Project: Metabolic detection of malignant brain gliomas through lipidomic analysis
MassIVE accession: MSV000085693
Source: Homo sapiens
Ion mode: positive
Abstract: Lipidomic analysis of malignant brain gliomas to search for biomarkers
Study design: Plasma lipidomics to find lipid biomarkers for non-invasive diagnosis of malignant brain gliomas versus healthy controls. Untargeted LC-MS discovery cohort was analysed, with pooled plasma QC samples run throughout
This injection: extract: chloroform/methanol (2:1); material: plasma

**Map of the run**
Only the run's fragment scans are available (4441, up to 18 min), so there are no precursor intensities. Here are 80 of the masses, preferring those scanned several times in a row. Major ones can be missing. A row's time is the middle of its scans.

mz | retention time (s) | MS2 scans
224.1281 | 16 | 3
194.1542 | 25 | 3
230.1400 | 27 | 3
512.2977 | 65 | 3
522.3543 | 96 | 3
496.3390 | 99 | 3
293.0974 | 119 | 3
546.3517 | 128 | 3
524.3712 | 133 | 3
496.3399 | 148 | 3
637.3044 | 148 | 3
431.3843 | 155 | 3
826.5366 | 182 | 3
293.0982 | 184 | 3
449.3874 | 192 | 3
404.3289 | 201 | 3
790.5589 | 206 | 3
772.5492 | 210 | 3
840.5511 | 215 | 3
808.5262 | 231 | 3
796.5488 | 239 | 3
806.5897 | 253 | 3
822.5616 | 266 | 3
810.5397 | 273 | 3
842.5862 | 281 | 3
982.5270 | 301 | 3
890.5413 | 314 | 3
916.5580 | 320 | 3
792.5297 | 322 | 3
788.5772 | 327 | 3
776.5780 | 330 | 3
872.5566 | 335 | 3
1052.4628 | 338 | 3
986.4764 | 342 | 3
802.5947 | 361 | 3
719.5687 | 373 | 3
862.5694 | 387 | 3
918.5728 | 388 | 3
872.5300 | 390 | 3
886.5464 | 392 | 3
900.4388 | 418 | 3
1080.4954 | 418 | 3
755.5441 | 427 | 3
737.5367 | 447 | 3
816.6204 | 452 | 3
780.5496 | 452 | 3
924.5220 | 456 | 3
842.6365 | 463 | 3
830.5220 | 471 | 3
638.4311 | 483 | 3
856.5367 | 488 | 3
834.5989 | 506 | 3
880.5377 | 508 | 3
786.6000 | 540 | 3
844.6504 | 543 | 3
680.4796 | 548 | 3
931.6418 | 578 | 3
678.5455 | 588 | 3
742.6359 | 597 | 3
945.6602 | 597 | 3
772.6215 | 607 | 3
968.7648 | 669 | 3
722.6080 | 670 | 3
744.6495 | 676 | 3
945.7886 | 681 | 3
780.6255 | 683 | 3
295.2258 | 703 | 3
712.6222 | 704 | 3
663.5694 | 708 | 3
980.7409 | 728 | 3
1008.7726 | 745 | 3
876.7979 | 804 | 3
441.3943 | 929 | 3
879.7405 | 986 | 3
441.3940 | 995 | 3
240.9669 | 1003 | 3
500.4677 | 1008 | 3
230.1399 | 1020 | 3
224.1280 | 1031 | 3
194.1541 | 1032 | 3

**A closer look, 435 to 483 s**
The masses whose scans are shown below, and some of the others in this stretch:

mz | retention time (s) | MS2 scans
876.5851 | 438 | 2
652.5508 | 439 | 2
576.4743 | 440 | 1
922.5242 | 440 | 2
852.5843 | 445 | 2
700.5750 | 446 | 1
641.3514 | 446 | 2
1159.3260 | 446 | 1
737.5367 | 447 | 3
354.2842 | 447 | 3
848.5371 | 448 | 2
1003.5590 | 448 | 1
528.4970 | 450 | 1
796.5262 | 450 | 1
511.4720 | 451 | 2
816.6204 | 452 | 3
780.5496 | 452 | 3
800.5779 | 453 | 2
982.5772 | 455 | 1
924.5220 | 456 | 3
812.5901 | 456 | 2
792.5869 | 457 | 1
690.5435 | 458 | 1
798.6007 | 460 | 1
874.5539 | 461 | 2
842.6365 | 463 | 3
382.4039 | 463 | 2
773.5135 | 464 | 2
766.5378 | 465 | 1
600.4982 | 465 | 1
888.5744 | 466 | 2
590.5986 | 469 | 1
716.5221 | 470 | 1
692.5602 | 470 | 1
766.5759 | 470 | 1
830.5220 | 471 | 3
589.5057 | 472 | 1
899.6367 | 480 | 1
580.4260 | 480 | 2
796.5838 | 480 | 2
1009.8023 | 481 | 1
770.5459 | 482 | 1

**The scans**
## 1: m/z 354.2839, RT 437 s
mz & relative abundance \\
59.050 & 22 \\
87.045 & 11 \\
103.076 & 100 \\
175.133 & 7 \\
C17H40NO6+; most likely C17H36O6 as [M+NH4]+. No structure assigned. Likely class: Organooxygen compounds.
Possible structures for C17H36O6 [M+NH4]+ (probability): CCCCOCCOCCOCOCCOCCOCCCC (42%); something else (58%)
Peak formulas, by exact mass: 59.050 C3H7O+; 87.045 C4H7O2+; 103.076 C5H11O2+; 175.133 C9H19O3+

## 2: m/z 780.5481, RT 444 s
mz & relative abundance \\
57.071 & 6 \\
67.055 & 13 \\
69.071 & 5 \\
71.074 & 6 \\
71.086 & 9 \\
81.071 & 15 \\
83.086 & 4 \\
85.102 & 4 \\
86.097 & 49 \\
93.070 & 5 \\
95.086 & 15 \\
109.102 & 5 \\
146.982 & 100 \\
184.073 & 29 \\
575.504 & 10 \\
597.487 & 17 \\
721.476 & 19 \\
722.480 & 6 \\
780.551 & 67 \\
Ion formula C42H80NNaO8P+; adduct and structure open.
Peak formulas, by exact mass: 57.071 C4H9+; 67.055 C5H7+; 69.071 C5H9+; 71.086 C5H11+; 81.071 C6H9+; 83.086 C6H11+; 85.102 C6H13+; 86.097 C5H12N+; 93.070 C7H9+; 95.086 C7H11+; 109.102 C8H13+; 146.982 C2H5NaO4P+; 721.476 C39H71NaO8P+ (loss of C3H9N); 780.551 C42H80NNaO8P+ precursor

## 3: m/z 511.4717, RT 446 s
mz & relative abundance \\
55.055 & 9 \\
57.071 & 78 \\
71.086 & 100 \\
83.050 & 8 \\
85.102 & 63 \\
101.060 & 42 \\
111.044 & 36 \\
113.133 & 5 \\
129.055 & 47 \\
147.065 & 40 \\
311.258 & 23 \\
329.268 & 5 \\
Ion formula C32H63O4+; adduct and structure open.
Peak formulas, by exact mass: 55.055 C4H7+; 57.071 C4H9+; 71.086 C5H11+; 83.050 C5H7O+; 85.102 C6H13+; 101.060 C5H9O2+; 111.044 C6H7O2+; 113.133 C8H17+; 129.055 C6H9O3+; 147.065 C6H11O4+; 311.258 C19H35O3+; 329.268 C19H37O4+

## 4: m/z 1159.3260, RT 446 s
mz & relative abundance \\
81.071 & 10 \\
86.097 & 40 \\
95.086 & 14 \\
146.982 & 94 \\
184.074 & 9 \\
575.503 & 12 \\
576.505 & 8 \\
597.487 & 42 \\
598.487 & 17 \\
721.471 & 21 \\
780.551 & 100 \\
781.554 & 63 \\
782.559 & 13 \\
Small ions: 95.086 C7H11+, 86.097 C5H12N+, 81.071 C6H9+.

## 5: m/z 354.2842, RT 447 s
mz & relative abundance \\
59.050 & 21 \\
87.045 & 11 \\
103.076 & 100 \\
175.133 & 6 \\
C17H40NO6+; most likely C17H36O6 as [M+NH4]+. No structure assigned.
Possible structures for C17H36O6 [M+NH4]+ (probability): CCCCOCCOCCOCOCCOCCOCCCC (42%); something else (58%)
Peak formulas, by exact mass: 59.050 C3H7O+; 87.045 C4H7O2+; 103.076 C5H11O2+; 175.133 C9H19O3+

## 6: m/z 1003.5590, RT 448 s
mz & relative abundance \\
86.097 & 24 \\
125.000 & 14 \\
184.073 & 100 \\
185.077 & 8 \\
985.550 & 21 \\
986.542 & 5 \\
Mass differences fit H2O to 985.550. Small ions: 86.097 C5H12N+.

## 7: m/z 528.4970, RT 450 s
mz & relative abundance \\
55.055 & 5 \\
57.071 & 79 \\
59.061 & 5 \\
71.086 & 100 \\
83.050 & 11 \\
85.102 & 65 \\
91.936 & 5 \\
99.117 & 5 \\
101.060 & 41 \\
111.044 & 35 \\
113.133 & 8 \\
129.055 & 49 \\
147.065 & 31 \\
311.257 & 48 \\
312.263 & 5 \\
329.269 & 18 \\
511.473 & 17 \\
C32H66NO4+; most likely C32H62O4 as [M+NH4]+. No structure assigned.
Possible structures for C32H62O4 [M+NH4]+ (probability): bis(11-methyldodecyl) hexanedioate, CC(C)CCCCCCCCCCOC(=O)CCCCC(=O)OCCCCCCCCCCC(C)C (23%); ditridecyl hexanedioate, CCCCCCCCCCCCCOC(=O)CCCCC(=O)OCCCCCCCCCCCCC (6%); bis(3-butylnonyl) hexanedioate, CCCCCCC(CCCC)CCOC(=O)CCCCC(=O)OCCC(CCCC)CCCCCC (5%); something else (66%)
Peak formulas, by exact mass: 55.055 C4H7+; 57.071 C4H9+; 71.086 C5H11+; 83.050 C5H7O+; 85.102 C6H13+; 99.117 C7H15+; 101.060 C5H9O2+; 111.044 C6H7O2+; 113.133 C8H17+; 129.055 C6H9O3+; 147.065 C6H11O4+; 329.269 C19H37O4+; 511.473 C32H63O4+ (loss of NH3)

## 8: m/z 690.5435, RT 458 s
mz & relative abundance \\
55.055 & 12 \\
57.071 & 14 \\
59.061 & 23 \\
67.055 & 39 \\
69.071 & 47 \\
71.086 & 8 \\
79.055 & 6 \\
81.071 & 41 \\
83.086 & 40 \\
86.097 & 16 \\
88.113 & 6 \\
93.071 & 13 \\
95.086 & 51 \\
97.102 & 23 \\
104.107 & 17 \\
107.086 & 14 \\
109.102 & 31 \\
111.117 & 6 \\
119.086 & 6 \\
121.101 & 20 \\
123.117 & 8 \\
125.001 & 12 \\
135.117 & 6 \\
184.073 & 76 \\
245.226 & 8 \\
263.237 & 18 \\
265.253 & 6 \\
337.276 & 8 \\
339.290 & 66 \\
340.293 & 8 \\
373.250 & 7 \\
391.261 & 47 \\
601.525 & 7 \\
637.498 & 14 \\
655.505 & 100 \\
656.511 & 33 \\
Level 3: PC O-30:1 | C38H76NO7P | [M+H]+.
Peak formulas, by exact mass: 55.055 C4H7+; 57.071 C4H9+; 67.055 C5H7+; 69.071 C5H9+; 71.086 C5H11+; 79.055 C6H7+; 81.071 C6H9+; 83.086 C6H11+; 86.097 C5H12N+; 88.113 C5H14N+; 93.071 C7H9+; 95.086 C7H11+; 97.102 C7H13+; 104.107 C5H14NO+; 107.086 C8H11+; 109.102 C8H13+; 111.117 C8H15+; 119.086 C9H11+; 121.101 C9H13+; 123.117 C9H15+; 125.001 C2H6O4P+; 135.117 C10H15+; 245.226 C18H29+; 263.237 C18H31O+; 265.253 C18H33O+; 337.276 C21H37O3+; 339.290 C21H39O3+; 373.250 C20H38O4P+; 391.261 C20H40O5P+; 637.498 C38H70O5P+ (loss of 2 H2O + NH3); 655.505 C38H72O6P+ (loss of H2O + NH3)

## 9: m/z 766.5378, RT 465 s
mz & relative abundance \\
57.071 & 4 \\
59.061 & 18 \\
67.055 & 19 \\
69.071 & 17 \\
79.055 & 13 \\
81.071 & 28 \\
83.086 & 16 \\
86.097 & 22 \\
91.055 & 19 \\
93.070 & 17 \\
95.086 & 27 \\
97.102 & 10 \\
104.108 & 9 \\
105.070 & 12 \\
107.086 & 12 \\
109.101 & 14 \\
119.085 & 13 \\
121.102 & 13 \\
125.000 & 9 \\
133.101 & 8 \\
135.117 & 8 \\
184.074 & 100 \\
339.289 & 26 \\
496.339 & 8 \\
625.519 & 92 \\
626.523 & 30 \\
Ion formula C43H77NO8P+; adduct and structure open.
Peak formulas, by exact mass: 57.071 C4H9+; 67.055 C5H7+; 69.071 C5H9+; 79.055 C6H7+; 81.071 C6H9+; 83.086 C6H11+; 86.097 C5H12N+; 91.055 C7H7+; 93.070 C7H9+; 95.086 C7H11+; 97.102 C7H13+; 104.108 C5H14NO+; 105.070 C8H9+; 107.086 C8H11+; 109.101 C8H13+; 119.085 C9H11+; 121.102 C9H13+; 125.000 C2H6O4P+; 133.101 C10H13+; 135.117 C10H15+; 339.289 C21H39O3+; 496.339 C24H51NO7P+

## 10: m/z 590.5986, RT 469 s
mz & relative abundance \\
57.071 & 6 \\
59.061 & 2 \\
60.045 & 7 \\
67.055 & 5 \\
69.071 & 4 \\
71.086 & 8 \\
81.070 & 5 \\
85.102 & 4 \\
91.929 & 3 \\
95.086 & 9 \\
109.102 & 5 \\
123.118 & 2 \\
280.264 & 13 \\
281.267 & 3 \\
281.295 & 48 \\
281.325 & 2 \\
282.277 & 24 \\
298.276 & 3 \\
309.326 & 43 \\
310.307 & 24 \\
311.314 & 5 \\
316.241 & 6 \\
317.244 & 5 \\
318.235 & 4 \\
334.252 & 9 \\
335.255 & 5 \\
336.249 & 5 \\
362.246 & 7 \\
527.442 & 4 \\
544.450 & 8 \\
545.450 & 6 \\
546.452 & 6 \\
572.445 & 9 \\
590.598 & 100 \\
Small ions: 109.102 C8H13+, 95.086 C7H11+, 85.102 C6H13+, 81.070 C6H9+, 71.086 C5H11+, 69.071 C5H9+, 67.055 C5H7+, 60.045 C2H6NO+, 57.071 C4H9+.

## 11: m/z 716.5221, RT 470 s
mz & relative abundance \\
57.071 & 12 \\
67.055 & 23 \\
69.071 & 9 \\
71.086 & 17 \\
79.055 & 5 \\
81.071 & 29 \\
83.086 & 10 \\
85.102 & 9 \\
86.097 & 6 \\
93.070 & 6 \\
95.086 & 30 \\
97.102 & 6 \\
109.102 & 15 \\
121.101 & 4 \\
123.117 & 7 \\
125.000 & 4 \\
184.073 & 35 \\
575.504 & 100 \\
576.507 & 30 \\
Ion formula C39H75NO8P+; adduct and structure open.
Peak formulas, by exact mass: 57.071 C4H9+; 67.055 C5H7+; 69.071 C5H9+; 71.086 C5H11+; 79.055 C6H7+; 81.071 C6H9+; 83.086 C6H11+; 85.102 C6H13+; 86.097 C5H12N+; 93.070 C7H9+; 95.086 C7H11+; 97.102 C7H13+; 109.102 C8H13+; 121.101 C9H13+; 123.117 C9H15+; 125.000 C2H6O4P+; 575.504 C37H67O4+

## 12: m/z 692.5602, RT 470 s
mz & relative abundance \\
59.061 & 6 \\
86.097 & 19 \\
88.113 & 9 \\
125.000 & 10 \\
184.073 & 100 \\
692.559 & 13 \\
Level 3: PC O-30:0 | C38H78NO7P | [M+H]+.
Peak formulas, by exact mass: 86.097 C5H12N+; 88.113 C5H14N+; 125.000 C2H6O4P+; 692.559 C38H79NO7P+ precursor

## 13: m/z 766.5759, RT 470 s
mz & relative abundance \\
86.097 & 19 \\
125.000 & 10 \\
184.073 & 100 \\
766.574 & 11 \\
Level 3: PC O-36:5 | C44H80NO7P | [M+H]+.
Peak formulas, by exact mass: 86.097 C5H12N+; 125.000 C2H6O4P+; 766.574 C44H81NO7P+ precursor

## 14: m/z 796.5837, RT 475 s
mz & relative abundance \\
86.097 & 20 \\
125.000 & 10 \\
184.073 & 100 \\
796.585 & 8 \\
Ion formula C45H83NO8P+; adduct and structure open.
Peak formulas, by exact mass: 86.097 C5H12N+; 125.000 C2H6O4P+; 796.585 C45H83NO8P+ precursor

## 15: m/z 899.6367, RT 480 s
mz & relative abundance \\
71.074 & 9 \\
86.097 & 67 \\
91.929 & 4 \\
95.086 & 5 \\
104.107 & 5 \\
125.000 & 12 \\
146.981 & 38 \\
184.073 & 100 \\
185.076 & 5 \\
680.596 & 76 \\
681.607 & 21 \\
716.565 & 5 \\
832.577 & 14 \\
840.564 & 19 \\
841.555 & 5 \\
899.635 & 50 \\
Mass differences fit C3H9N to 840.564. Small ions: 104.107 C5H14NO+, 95.086 C7H11+, 86.097 C5H12N+.

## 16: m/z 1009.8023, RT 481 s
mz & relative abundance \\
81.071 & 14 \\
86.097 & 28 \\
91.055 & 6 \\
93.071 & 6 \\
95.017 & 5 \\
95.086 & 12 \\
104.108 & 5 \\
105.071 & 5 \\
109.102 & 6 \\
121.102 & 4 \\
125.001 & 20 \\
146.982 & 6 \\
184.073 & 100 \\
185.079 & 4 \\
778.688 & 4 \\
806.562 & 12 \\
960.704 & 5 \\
Small ions: 109.102 C8H13+, 105.071 C8H9+, 95.086 C7H11+, 93.071 C7H9+, 91.055 C7H7+, 86.097 C5H12N+, 81.071 C6H9+.

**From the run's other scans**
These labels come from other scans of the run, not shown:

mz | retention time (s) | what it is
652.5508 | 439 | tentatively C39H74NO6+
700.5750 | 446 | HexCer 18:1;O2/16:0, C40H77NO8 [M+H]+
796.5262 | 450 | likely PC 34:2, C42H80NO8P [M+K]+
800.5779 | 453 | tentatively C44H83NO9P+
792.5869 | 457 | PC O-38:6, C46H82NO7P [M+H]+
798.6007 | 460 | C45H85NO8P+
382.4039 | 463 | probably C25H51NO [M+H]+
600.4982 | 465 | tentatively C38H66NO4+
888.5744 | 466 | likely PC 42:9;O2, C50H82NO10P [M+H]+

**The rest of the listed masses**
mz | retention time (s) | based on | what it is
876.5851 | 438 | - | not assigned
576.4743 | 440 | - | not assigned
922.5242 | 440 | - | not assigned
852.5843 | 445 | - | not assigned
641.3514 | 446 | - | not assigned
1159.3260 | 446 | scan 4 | not assigned
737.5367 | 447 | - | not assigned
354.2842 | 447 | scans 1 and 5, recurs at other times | probably C17H36O6 [M+NH4]+ (perhaps background, or a peak's tail)
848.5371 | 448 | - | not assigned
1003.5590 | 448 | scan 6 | not assigned
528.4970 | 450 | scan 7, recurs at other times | probably C32H62O4 [M+NH4]+ (perhaps background, or a peak's tail)
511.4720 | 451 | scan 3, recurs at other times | C32H63O4+ (perhaps background, or a peak's tail)
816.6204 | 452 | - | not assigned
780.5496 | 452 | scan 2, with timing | probably [M+Na]+ of the molecule that gives 796.5262 (likely PC 34:2)
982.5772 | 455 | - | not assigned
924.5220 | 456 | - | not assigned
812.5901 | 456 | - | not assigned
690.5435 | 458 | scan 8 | PC O-30:1, C38H76NO7P [M+H]+
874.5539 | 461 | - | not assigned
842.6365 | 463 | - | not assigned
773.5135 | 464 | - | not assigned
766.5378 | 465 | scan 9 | C43H77NO8P+
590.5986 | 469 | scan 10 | not assigned
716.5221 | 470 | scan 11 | C39H75NO8P+
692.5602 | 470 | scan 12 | PC O-30:0, C38H78NO7P [M+H]+
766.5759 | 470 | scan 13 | PC O-36:5, C44H80NO7P [M+H]+
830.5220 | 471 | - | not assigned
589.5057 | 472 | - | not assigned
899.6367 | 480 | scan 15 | not assigned
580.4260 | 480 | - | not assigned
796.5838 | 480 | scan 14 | C45H83NO8P+
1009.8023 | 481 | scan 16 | not assigned
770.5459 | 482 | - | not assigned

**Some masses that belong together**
- At 450 s, 2 masses probably come from one molecule, likely PC 34:2 (C42H80NO8P): 796.5262 [M+K]+ and 780.5496 [M+Na]+.